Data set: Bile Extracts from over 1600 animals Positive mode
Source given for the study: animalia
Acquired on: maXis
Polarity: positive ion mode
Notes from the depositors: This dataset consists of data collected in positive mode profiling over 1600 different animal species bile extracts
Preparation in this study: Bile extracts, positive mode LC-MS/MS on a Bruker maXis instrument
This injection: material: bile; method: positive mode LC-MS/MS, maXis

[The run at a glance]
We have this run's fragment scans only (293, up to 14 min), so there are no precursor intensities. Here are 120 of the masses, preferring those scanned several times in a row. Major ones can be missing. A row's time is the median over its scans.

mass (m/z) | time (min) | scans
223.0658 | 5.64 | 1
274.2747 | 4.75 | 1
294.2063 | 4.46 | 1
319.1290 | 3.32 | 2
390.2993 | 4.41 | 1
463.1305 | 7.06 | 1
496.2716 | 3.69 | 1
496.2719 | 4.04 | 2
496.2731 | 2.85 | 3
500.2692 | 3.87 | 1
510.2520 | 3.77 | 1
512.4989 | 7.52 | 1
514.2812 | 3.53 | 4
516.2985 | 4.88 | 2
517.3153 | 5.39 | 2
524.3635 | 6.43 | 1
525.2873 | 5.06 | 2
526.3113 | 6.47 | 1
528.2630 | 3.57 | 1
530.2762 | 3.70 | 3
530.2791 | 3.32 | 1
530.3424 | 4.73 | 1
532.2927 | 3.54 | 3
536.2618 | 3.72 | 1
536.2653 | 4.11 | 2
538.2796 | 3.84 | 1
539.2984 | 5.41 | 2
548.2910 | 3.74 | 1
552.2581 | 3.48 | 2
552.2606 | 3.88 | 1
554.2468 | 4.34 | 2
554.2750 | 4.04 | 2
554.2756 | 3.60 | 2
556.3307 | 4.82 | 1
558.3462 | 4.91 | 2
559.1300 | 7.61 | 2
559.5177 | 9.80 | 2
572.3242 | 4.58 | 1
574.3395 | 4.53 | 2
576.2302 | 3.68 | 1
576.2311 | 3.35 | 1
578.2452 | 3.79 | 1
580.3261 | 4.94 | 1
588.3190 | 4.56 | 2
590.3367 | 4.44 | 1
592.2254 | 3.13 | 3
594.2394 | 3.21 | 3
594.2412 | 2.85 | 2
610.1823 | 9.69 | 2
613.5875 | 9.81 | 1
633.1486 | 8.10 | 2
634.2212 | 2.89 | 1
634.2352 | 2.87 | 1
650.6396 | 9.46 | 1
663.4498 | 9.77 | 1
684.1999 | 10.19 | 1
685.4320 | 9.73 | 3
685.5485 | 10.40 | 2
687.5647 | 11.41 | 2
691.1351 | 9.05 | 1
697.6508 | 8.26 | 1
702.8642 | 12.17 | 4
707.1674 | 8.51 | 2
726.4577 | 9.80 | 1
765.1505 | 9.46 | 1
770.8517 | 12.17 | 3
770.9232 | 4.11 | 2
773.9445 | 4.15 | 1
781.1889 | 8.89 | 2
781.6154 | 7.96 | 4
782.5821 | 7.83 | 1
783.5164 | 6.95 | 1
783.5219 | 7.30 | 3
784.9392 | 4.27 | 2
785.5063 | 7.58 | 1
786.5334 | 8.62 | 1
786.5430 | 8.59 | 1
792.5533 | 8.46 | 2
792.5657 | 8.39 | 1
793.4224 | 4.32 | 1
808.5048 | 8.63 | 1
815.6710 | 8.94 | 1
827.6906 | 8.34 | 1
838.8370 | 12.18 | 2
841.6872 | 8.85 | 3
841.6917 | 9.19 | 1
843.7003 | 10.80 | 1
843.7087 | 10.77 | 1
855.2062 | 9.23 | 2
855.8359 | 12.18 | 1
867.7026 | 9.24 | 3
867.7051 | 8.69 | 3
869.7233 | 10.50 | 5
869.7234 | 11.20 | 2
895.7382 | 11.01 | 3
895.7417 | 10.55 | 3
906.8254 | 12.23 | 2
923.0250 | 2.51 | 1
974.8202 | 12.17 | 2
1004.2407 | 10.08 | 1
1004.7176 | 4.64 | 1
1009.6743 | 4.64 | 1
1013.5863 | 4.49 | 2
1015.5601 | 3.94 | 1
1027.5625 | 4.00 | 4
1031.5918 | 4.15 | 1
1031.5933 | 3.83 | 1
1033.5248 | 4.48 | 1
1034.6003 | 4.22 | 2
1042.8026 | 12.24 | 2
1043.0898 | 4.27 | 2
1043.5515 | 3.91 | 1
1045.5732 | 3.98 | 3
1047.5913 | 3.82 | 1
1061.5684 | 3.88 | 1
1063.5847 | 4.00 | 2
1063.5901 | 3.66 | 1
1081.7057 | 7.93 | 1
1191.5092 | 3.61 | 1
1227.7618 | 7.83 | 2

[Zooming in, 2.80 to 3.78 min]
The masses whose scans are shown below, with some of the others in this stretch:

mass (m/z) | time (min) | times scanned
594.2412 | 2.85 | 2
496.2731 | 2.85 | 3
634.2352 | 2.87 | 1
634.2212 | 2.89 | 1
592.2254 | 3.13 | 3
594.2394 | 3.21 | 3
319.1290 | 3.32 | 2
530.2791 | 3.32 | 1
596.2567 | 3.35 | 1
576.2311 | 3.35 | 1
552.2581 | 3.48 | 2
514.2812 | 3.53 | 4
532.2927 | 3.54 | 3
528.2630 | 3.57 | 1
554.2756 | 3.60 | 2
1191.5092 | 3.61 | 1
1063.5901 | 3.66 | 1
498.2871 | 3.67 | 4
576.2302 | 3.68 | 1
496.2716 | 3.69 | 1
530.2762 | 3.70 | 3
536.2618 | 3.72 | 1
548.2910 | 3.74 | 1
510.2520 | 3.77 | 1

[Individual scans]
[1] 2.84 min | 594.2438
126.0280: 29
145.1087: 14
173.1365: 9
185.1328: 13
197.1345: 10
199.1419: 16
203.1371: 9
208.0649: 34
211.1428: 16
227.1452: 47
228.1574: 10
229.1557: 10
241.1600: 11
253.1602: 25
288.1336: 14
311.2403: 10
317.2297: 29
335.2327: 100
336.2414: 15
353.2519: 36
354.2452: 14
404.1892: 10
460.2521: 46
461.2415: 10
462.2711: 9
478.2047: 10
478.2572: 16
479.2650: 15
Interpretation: Best ion formula, uncertain: C26H44NO10S2+. Likely class: Steroids and steroid derivatives. A better scan would help confirm this.
Fragment ions:
- 336.2414: C17H38NOS2+
- 311.2403: C19H35OS+
- 228.1574: C12H22NO3+
- 227.1452: C13H23OS+
- 208.0649: C7H14NO4S+
- 197.1345: C12H21S+
- 185.1328: C14H17+
- 173.1365: C10H21S+

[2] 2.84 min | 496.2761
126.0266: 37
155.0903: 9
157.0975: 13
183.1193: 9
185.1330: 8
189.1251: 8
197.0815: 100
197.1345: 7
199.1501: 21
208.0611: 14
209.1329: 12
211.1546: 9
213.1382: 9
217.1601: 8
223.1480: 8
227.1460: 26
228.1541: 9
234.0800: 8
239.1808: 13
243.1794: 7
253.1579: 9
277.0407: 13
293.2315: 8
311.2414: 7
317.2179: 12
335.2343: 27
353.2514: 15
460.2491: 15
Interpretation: Best ion formula, uncertain: C26H42NO6S+. Likely class: Steroids and steroid derivatives. A better scan would help confirm this.
Fragment ions:
- 460.2491: C26H38NO4S+ (2 H2O lost)
- 353.2514: C21H37O2S+ (C5H5NO4 lost)
- 335.2343: C24H31O+
- 311.2414: C19H35OS+ (C7H7NO5 lost)
- 253.1579: C18H21O+
- 243.1794: C14H27OS+
- 234.0800: C9H16NO4S+
- 227.1460: C13H23OS+
- 223.1480: C17H19+
- 209.1329: C16H17+
- 208.0611: C10H10NO4+
- 199.1501: C12H23S+
- 197.1345: C12H21S+
- 197.0815: C10H13O4+
- 185.1330: C14H17+
- 183.1193: C11H19S+

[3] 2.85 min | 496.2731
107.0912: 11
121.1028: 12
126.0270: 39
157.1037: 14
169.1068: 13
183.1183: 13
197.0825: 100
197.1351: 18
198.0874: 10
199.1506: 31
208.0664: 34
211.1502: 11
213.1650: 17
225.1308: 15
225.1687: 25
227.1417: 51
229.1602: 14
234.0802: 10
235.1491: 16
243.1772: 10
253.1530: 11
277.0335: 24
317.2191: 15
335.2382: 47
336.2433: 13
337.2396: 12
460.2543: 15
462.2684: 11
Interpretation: Best ion formula, uncertain: C26H42NO6S+.
Fragment ions:
- 460.2543: C26H38NO4S+ (2 H2O lost)
- 243.1772: C14H27OS+
- 234.0802: C9H16NO4S+
- 227.1417: C16H19O+
- 225.1687: C14H25S+
- 211.1502: C13H23S+
- 199.1506: C12H23S+
- 197.1351: C12H21S+
- 197.0825: C7H17O4S+
- 183.1183: C11H19S+
- 157.1037: C9H17S+

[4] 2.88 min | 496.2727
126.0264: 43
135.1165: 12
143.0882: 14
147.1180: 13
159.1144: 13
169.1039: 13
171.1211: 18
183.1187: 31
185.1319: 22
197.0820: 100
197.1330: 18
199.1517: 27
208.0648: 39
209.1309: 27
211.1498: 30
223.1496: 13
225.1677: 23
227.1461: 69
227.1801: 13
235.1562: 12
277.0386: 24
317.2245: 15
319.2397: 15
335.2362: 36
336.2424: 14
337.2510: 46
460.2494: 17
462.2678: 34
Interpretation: Likely formula C26H43NO7S ([M+H-H2O]+, ion C26H42NO6S+). Likely class: Steroids and steroid derivatives.
Chance of each structure:
- CC(CCC(=O)NCCS(=O)(=O)O)C1CCC2C3=CCC4CC(O)CCC4(C)C3=CC(O)C21C as [M+H]+ (in silico) 10%
- CC(CCC(=O)NCCS(=O)(=O)O)C1CCC2C3C(O)CC4CC(=O)CCC4(C)C3CC(O)C12C as [M+H-H2O]+ 9%
- none of these 81%
Fragment ions:
- 460.2494: C26H38NO4S+ (2 H2O lost)
- 337.2510: C24H33O+
- 335.2362: C24H31O+
- 319.2397: C24H31+
- 317.2245: C24H29+
- 227.1801: C17H23+
- 227.1461: C13H23OS+
- 225.1677: C14H25S+
- 209.1309: C16H17+
- 208.0648: C7H14NO4S+
- 199.1517: C12H23S+
- 197.1330: C15H17+
- 185.1319: C14H17+
- 183.1187: C11H19S+
- 171.1211: C10H19S+
- 169.1039: C10H17S+
- 147.1180: C11H15+
- 143.0882: C8H15S+
- 135.1165: C10H15+

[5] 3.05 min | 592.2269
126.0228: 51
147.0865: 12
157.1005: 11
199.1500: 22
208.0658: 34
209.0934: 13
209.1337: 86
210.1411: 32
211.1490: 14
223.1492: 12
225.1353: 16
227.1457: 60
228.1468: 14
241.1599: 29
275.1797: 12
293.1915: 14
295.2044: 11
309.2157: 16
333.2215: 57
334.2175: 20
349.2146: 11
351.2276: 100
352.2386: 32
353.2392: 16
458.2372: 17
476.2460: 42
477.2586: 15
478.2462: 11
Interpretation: Best ion formula, uncertain: C26H44KNNaO8S+. This ion alone may not settle the call.
Fragment ions:
- 478.2462: C20H41NNaO8S+ (C6H3K lost)
- 334.2175: C18H33NNaOS+
- 199.1500: C12H23S+
- 157.1005: C12H13+
- 126.0228: C2H8NO3S+

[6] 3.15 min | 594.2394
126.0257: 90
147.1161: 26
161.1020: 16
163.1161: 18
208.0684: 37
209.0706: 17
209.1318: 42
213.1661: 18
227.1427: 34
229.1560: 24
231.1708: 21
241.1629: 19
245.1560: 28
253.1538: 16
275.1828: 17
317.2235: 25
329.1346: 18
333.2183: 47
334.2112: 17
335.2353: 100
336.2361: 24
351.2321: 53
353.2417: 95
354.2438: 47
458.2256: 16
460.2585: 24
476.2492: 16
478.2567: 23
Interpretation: Best ion formula, uncertain: C26H44NO10S2+. Likely class: Steroids and steroid derivatives.
Chance of each structure for C26H43NO10S2 [M+H]+:
- Taurocholenate sulfate, CC(C=CC(=O)NCCS(=O)(=O)O)C1CCC2C3C(O)CC4CC(OS(=O)(=O)O)CCC4(C)C3CC(O)C12C 37%
- CC(CCC(=O)NCCS(=O)(=O)O)C1CCC2C3C(O)C=C4CC(OS(=O)(=O)O)CCC4(C)C3CC(O)C12C 12%
- none of these 51%
Fragment ions:
- 458.2256: C19H40NO7S2+ (C7H4O3 lost)
- 335.2353: C24H31O+
- 333.2183: C24H29O+
- 317.2235: C24H29+
- 245.1560: C13H25O2S+
- 241.1629: C14H25OS+
- 227.1427: C16H19O+
- 213.1661: C13H25S+
- 209.1318: C16H17+
- 163.1161: C8H19OS+
- 147.1161: C11H15+

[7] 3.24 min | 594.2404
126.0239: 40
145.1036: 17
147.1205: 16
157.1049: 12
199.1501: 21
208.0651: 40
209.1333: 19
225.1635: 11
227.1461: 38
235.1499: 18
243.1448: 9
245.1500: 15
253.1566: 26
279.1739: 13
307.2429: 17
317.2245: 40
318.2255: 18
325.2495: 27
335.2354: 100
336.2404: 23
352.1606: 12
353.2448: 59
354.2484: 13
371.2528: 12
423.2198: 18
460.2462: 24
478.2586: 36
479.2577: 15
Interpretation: Likely formula C26H43NO10S2 ([M+H]+, ion C26H44NO10S2+). Likely class: Steroids and steroid derivatives.
Chance of each structure for C26H43NO10S2 [M+H]+:
- CC(CCC(=O)NCCS(=O)(=O)O)C1CCC2C3C(=O)CC4CC(OS(=O)(=O)O)CCC4(C)C3CC(O)C12C (in silico) 10%
- none of these 90%
Fragment ions:
- 353.2448: C24H33O2+
- 335.2354: C24H31O+
- 325.2495: C23H33O+
- 317.2245: C24H29+
- 279.1739: C20H23O+
- 253.1566: C18H21O+
- 227.1461: C13H23OS+
- 225.1635: C17H21+
- 209.1333: C16H17+
- 208.0651: C7H14NO4S+
- 199.1501: C12H23S+
- 157.1049: C9H17S+
- 147.1205: C8H19S+
- 145.1036: C8H17S+

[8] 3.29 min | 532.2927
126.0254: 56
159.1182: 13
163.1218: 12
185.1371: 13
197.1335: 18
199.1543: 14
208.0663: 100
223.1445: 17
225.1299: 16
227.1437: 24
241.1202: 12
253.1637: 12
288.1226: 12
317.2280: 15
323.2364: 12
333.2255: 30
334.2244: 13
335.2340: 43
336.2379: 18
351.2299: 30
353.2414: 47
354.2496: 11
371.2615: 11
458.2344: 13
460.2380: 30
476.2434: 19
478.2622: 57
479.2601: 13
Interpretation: Likely formula C26H45NO8S ([M+H]+, ion C26H46NO8S+). Likely class: Steroids and steroid derivatives.
Chance of each structure for C26H45NO8S [M+H]+:
- CC(CCC(=O)NCCS(=O)(=O)O)C1CCC2(O)C3C(O)CC4CC(O)CC(O)C4(C)C3CCC12C 10%
- CC(CCC(=O)NCCS(=O)(=O)O)C1CCC2C3C(O)CC4C(O)C(O)CCC4(C)C3CC(O)C12C 5%
- none of these 85%
Fragment ions:
- 478.2622: C26H40NO5S+ (3 H2O lost)
- 460.2380: C22H38NO7S+ (C4H8O lost)
- 371.2615: C21H39O3S+ (C5H7NO5 lost)
- 354.2496: C16H36NO7+ (C10H10OS lost)
- 351.2299: C24H31O2+
- 335.2340: C24H31O+
- 334.2244: C16H32NO6+ (C10H14O2S lost)
- 323.2364: C23H31O+
- 288.1226: C16H18NO4+
- 241.1202: C16H17O2+
- 227.1437: C16H19O+
- 225.1299: C13H21OS+
- 197.1335: C15H17+
- 185.1371: C11H21S+

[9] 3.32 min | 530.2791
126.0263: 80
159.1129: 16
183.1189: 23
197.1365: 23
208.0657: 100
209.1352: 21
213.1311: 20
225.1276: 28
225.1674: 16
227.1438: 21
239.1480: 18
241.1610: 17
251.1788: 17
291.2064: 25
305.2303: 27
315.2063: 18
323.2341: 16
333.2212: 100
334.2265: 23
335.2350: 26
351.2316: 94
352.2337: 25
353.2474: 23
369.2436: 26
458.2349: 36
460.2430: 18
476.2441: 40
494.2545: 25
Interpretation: Likely formula C26H43NO8S ([M+H]+, ion C26H44NO8S+). Likely class: Steroids and steroid derivatives.
Chance of each structure for C26H43NO8S [M+H]+:
- CC(C=CC(=O)NCCS(=O)(=O)O)C1CCC2C3C(O)C(O)C4CC(O)CCC4(C)C3CC(O)C12C 10%
- none of these 90%
Fragment ions:
- 494.2545: C26H40NO6S+ (2 H2O lost)
- 476.2441: C26H38NO5S+ (3 H2O lost)
- 458.2349: C26H36NO4S+
- 335.2350: C24H31O+
- 323.2341: C23H31O+
- 251.1788: C19H23+
- 241.1610: C14H25OS+
- 227.1438: C16H19O+
- 225.1674: C14H25S+
- 225.1276: C16H17O+
- 213.1311: C12H21OS+
- 209.1352: C13H21S+
- 197.1365: C12H21S+
- 183.1189: C11H19S+

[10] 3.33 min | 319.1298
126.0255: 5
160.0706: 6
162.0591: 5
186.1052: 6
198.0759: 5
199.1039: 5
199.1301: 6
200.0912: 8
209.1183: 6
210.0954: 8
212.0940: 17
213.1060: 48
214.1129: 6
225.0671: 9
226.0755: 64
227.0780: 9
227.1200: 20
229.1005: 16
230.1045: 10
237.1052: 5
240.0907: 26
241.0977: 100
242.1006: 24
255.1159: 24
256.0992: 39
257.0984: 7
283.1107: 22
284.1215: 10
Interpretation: Best ion formula, uncertain: C16H19N2O5+. This ion alone may not settle the call.
Fragment ions:
- 241.0977: C14H13N2O2+ (C2H6O3 lost)
- 225.0671: C13H9N2O2+
- 209.1183: C12H17O3+ (C4H2N2O2 lost)
- 200.0912: C9H14NO4+ (C7H5NO lost)
- 198.0759: C9H12NO4+ (C7H7NO lost)

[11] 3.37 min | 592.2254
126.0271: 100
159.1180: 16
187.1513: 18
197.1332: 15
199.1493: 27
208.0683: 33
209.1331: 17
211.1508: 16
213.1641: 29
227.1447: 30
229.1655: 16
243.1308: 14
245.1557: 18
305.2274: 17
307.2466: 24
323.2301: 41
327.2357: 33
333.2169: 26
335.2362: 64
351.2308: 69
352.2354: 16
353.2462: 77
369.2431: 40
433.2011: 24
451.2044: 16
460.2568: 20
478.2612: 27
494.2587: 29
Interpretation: Best ion formula, uncertain: C26H44KNNaO8S+. This ion alone may not settle the call.
Fragment ions:
- 478.2612: C24H41NNaO5S+ (C2H3KO3 lost)
- 245.1557: C13H25O2S+
- 213.1641: C16H21+
- 187.1513: C11H23S+
- 159.1180: C12H15+

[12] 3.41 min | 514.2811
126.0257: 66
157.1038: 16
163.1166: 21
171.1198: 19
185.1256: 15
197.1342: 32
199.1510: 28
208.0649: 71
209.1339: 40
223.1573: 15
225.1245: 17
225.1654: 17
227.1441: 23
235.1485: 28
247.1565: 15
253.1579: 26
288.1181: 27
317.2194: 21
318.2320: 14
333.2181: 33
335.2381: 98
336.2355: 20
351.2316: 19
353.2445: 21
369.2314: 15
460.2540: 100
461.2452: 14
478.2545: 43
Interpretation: Likely formula C26H43NO7S ([M+H]+, ion C26H44NO7S+). Likely class: Steroids and steroid derivatives. A better scan would help confirm this.
Chance of each structure for C26H43NO7S [M+H]+:
- 7-oxo-taurodeoxycholate, CC(CCC(=O)NCCS(=O)(=O)O)C1CCC2C3C(=O)CC4CC(O)CCC4(C)C3CC(O)C12C 12%
- none of these 88%
Fragment ions:
- 460.2540: C26H38NO4S+ (3 H2O lost)
- 369.2314: C17H37O6S+ (C9H7NO lost)
- 353.2445: C24H33O2+
- 333.2181: C24H29O+
- 253.1579: C18H21O+
- 235.1485: C18H19+
- 208.0649: C7H14NO4S+
- 199.1510: C12H23S+
- 197.1342: C12H21S+
- 171.1198: C10H19S+
- 157.1038: C9H17S+

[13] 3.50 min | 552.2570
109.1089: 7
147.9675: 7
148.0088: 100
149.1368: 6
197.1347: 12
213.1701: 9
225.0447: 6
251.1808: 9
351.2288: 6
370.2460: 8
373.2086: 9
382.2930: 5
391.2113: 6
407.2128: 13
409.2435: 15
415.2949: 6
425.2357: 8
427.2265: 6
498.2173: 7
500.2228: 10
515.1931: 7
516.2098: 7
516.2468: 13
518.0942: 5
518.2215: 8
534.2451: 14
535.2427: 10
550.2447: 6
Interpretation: The ion is C26H43NNaO8S+. This ion alone may not settle the call. Much of the strong signal is not assigned to this ion.

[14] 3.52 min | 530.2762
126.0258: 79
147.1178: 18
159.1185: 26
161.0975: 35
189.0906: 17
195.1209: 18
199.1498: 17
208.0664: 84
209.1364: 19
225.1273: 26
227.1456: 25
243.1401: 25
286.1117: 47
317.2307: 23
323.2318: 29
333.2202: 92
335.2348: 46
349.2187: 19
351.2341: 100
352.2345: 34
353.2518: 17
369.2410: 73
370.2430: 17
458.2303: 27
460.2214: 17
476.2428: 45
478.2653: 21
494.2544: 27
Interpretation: Likely formula C26H43NO8S ([M+H]+, ion C26H44NO8S+). Likely class: Steroids and steroid derivatives.
Chance of each structure for C26H43NO8S [M+H]+:
- CC(C=CC(=O)NCCS(=O)(=O)O)C1CCC2C3C(O)C(O)C4CC(O)CCC4(C)C3CC(O)C12C 10%
- none of these 90%
Fragment ions:
- 494.2544: C26H40NO6S+ (2 H2O lost)
- 369.2410: C24H33O3+
- 335.2348: C24H31O+
- 333.2202: C24H29O+
- 286.1117: C13H20NO4S+
- 243.1401: C13H23O2S+
- 227.1456: C13H23OS+
- 225.1273: C16H17O+
- 189.0906: C12H13O2+
- 159.1185: C9H19S+
- 147.1178: C11H15+

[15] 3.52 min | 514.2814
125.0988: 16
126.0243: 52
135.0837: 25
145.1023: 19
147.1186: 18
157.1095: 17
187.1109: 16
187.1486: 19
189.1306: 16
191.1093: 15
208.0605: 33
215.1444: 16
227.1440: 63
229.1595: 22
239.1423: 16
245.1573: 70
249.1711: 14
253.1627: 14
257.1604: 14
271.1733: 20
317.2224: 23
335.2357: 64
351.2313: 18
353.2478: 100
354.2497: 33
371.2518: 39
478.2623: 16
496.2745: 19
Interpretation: Tentatively CC(CCC(=O)NCCS(=O)(=O)O)C1CCC2C3C(O)CC4CC(O)CCC4(C)C3CC(=O)C12C or a related isomer (C26H43NO7S, [M+H]+).
Fragment ions:
- 496.2745: C26H42NO6S+ (H2O lost)
- 478.2623: C26H40NO5S+ (2 H2O lost)
- 335.2357: C24H31O+
- 271.1733: C15H27O2S+
- 249.1711: C12H25O5+
- 245.1573: C13H25O2S+
- 239.1423: C17H19O+
- 208.0605: C10H10NO4+
- 191.1093: C9H19O2S+
- 189.1306: C10H21OS+
- 187.1486: C14H19+
- 187.1109: C13H15O+
- 147.1186: C8H19S+
- 145.1023: C11H13+
- 135.0837: C6H15OS+

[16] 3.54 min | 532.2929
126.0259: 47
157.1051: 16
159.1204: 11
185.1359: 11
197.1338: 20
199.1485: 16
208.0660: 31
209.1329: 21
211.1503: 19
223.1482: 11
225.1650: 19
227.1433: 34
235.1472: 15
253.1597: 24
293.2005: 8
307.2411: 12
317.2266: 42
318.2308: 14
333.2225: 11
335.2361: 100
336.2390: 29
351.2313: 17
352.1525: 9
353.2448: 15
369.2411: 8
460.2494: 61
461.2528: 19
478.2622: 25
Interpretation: Likely formula C26H45NO8S ([M+H]+, ion C26H46NO8S+). Likely class: Steroids and steroid derivatives.
Chance of each structure for C26H45NO8S [M+H]+:
- CC(CCC(=O)NCCS(=O)(=O)O)C1CCC2(O)C3C(O)CC4CC(O)CC(O)C4(C)C3CCC12C 4%
- CC(CCC(=O)NCCS(=O)(=O)O)C1CCC2C3C(O)C(O)C4CC(O)CCC4(C)C3CC(O)C12C (in silico) 3%
- CC(CCC(=O)NCCS(=O)(=O)O)C1CCC2C3C(O)CC4CC(O)CC(O)C4(C)C3CC(O)C12C (in silico) 3%
- none of these 90%
Fragment ions:
- 478.2622: C26H40NO5S+ (3 H2O lost)
- 460.2494: C26H38NO4S+
- 369.2411: C24H33O3+
- 353.2448: C24H33O2+
- 335.2361: C24H31O+
- 307.2411: C23H31+
- 235.1472: C18H19+
- 227.1433: C16H19O+
- 223.1482: C17H19+
- 211.1503: C13H23S+
- 209.1329: C16H17+
- 199.1485: C15H19+
- 185.1359: C11H21S+
- 159.1204: C9H19S+
- 157.1051: C9H17S+

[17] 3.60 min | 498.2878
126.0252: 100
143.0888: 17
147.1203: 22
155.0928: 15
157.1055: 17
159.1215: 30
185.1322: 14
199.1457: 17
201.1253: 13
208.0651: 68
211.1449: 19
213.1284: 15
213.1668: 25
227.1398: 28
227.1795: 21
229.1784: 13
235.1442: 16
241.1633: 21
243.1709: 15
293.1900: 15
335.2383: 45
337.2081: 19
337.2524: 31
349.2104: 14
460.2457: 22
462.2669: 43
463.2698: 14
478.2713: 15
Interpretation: Likely formula C26H43NO6S ([M+H]+, ion C26H44NO6S+). Likely class: Steroids and steroid derivatives.
Fragment ions:
- 462.2669: C26H40NO4S+ (2 H2O lost)
- 293.1900: C18H29OS+
- 241.1633: C14H25OS+
- 229.1784: C13H25O3+
- 227.1795: C17H23+
- 213.1668: C13H25S+
- 208.0651: C7H14NO4S+
- 201.1253: C14H17O+
- 185.1322: C14H17+
- 159.1215: C9H19S+
- 157.1055: C9H17S+
- 147.1203: C8H19S+
- 143.0888: C8H15S+

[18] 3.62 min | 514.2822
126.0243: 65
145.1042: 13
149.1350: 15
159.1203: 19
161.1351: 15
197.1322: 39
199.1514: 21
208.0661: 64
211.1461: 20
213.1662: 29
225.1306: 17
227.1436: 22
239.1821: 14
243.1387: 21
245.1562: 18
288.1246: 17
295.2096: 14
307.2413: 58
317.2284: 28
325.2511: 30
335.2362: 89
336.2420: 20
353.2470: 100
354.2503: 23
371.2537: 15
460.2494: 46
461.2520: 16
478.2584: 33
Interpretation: Likely formula C26H43NO7S ([M+H]+, ion C26H44NO7S+). Likely class: Steroids and steroid derivatives.
Chance of each structure for C26H43NO7S [M+H]+:
- 7-oxo-taurodeoxycholate, CC(CCC(=O)NCCS(=O)(=O)O)C1CCC2C3C(=O)CC4CC(O)CCC4(C)C3CC(O)C12C 11%
- CC(CCC(=O)NCCS(=O)(=O)O)C1CCC2C3C(=O)C(O)C4CC(O)CCC4(C)C3CCC12C (in silico) 6%
- none of these 83%
Fragment ions:
- 478.2584: C26H40NO5S+ (2 H2O lost)
- 460.2494: C26H38NO4S+ (3 H2O lost)
- 335.2362: C24H31O+
- 325.2511: C23H33O+
- 307.2413: C23H31+
- 288.1246: C13H22NO4S+
- 245.1562: C13H25O2S+
- 239.1821: C15H27S+
- 227.1436: C16H19O+
- 225.1306: C13H21OS+
- 213.1662: C13H25S+
- 211.1461: C16H19+
- 199.1514: C12H23S+
- 197.1322: C15H17+
- 161.1351: C9H21S+
- 159.1203: C9H19S+
- 145.1042: C8H17S+

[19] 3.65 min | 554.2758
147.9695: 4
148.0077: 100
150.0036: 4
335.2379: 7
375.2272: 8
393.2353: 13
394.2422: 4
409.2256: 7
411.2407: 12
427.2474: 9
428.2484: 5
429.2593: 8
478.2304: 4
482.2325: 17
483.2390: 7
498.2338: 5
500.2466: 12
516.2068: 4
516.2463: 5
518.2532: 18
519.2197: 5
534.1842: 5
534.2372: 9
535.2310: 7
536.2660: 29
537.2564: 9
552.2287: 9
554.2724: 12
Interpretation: This mass peaks at the same time as that of scan 8, and the two masses fit one molecule, C26H45NO8S, as [M+H]+ there and [M+Na]+ here. The ion is then C26H45NNaO8S+.
Chance of each structure for C26H45NO8S [M+Na]+:
- CC(CCC(=O)NCCS(=O)(=O)O)C1C(O)CC2C3C(O)CC4CC(O)CCC4(C)C3CC(O)C21C (in silico) 7%
- CC(CCC(=O)NCCS(=O)(=O)O)C1CCC2C3C(O)CC4C(O)C(O)CCC4(C)C3CC(O)C12C 5%
- CC(CCC(=O)NCCS(=O)(=O)O)C1CCC2C3C(O)C(O)C4CC(O)CCC4(C)C3CC(O)C12C (in silico) 5%
- none of these 83%
Fragment ions:
- 554.2724: precursor
- 536.2660: C26H43NNaO7S+ (H2O lost)
- 429.2593: C24H38NaO5+ (C2H7NO3S lost)
- 428.2484: C22H38NO5S+ (C4H7NaO3 lost)
- 409.2256: C19H37O7S+ (C7H8NNaO lost)
- 150.0036: C3H4NO6+
- 147.9695: C3H2NO4S+

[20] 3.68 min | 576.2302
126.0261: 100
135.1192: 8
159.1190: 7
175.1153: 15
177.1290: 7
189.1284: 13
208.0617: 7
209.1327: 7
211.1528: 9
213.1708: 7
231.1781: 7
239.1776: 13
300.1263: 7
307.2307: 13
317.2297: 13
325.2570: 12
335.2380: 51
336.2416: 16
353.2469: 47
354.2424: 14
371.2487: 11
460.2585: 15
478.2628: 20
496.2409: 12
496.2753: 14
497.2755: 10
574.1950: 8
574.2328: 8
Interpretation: The ion is C26H42NO9S2+.
Fragment ions:
- 497.2755: C26H41O9+ (HNS2 lost)
- 496.2753: C26H42NO6S+ (SO3 lost)
- 478.2628: C26H40NO5S+ (H2O4S lost)
- 460.2585: C23H42NO4S2+ (C3O5 lost)
- 325.2570: C20H37OS+
- 307.2307: C16H35O3S+
- 239.1776: C18H23+
- 231.1781: C13H27OS+
- 211.1528: C13H23S+
- 209.1327: C16H17+
- 189.1284: C13H17O+
- 177.1290: C9H21OS+
- 175.1153: C9H19OS+
- 159.1190: C9H19S+

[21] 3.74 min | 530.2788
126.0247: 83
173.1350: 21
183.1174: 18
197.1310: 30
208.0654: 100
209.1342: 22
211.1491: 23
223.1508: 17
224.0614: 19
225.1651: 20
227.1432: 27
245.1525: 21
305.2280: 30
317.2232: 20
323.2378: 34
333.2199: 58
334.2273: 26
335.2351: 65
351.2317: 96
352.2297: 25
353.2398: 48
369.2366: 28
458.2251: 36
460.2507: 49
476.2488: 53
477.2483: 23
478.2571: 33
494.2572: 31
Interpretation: The ion is C26H44NO8S+. Likely class: Steroids and steroid derivatives.
Chance of each structure for C26H43NO8S [M+H]+:
- CC(C=CC(=O)NCCS(=O)(=O)O)C1CCC2C3C(O)C(O)C4CC(O)CCC4(C)C3CC(O)C12C 12%
- CC(CCC(=O)NCCS(=O)(=O)O)C1CCC2C3C(OO)C=C4CC(O)CCC4(C)C3CC(O)C12C (in silico) 3%
- none of these 85%
Fragment ions:
- 494.2572: C26H40NO6S+ (2 H2O lost)
- 477.2483: C23H41O8S+ (C3H3N lost)
- 476.2488: C26H38NO5S+ (3 H2O lost)
- 335.2351: C24H31O+
- 333.2199: C24H29O+
- 317.2232: C24H29+
- 245.1525: C16H21O2+
- 227.1432: C16H19O+
- 223.1508: C14H23S+
- 208.0654: C7H14NO4S+
- 197.1310: C15H17+
- 183.1174: C14H15+
- 173.1350: C10H21S+

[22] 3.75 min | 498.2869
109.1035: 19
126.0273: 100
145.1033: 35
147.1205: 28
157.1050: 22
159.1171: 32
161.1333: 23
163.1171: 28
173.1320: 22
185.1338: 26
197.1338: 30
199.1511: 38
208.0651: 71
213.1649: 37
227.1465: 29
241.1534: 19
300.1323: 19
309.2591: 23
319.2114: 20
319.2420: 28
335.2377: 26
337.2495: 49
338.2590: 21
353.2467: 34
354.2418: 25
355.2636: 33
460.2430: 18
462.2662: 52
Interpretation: The ion is C26H44NO6S+. Likely class: Steroids and steroid derivatives.
Fragment ions:
- 462.2662: C26H40NO4S+ (2 H2O lost)
- 354.2418: C23H32NO2+
- 353.2467: C24H33O2+
- 337.2495: C24H33O+
- 227.1465: C13H23OS+
- 208.0651: C7H14NO4S+
- 199.1511: C12H23S+
- 173.1320: C13H17+
- 161.1333: C12H17+
- 159.1171: C12H15+
- 157.1050: C9H17S+
- 147.1205: C8H19S+
- 145.1033: C8H17S+

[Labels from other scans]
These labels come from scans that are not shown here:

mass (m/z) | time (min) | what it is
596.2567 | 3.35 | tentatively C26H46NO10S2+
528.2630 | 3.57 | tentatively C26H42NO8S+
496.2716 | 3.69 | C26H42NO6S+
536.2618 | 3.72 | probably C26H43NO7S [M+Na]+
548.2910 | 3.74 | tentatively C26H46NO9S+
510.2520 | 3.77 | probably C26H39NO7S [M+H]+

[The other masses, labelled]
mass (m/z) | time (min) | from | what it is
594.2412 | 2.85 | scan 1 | tentatively C26H44NO10S2+
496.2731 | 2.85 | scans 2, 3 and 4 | probably C26H43NO7S [M+H-H2O]+
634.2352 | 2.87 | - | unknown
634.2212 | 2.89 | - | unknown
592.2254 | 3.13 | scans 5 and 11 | tentatively C26H44KNNaO8S+
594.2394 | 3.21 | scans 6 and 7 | probably C26H43NO10S2 [M+H]+
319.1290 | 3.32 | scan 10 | tentatively C16H19N2O5+
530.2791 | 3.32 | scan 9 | probably C26H43NO8S [M+H]+
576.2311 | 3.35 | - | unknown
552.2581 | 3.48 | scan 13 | probably C26H43NNaO8S+ (the spectrum may be mixed)
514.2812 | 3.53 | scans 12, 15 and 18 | tentatively CC(CCC(=O)NCCS(=O)(=O)O)C1CCC2C3C(O)CC4CC(O)CCC4(C)C3CC(=O)C12C or an isomer, C26H43NO7S [M+H]+
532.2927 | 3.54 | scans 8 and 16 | probably C26H45NO8S [M+H]+
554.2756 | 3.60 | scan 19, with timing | probably [M+Na]+ of the molecule that gives 532.2927 (C26H45NO8S)
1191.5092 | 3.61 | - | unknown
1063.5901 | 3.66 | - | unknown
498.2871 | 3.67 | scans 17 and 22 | probably C26H43NO6S [M+H]+
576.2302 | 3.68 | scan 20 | C26H42NO9S2+
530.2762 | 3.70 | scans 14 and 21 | probably C26H43NO8S [M+H]+

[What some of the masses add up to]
- At 3.54 min, 2 masses probably come from one molecule, C26H45NO8S: 532.2927 [M+H]+ and 554.2756 [M+Na]+.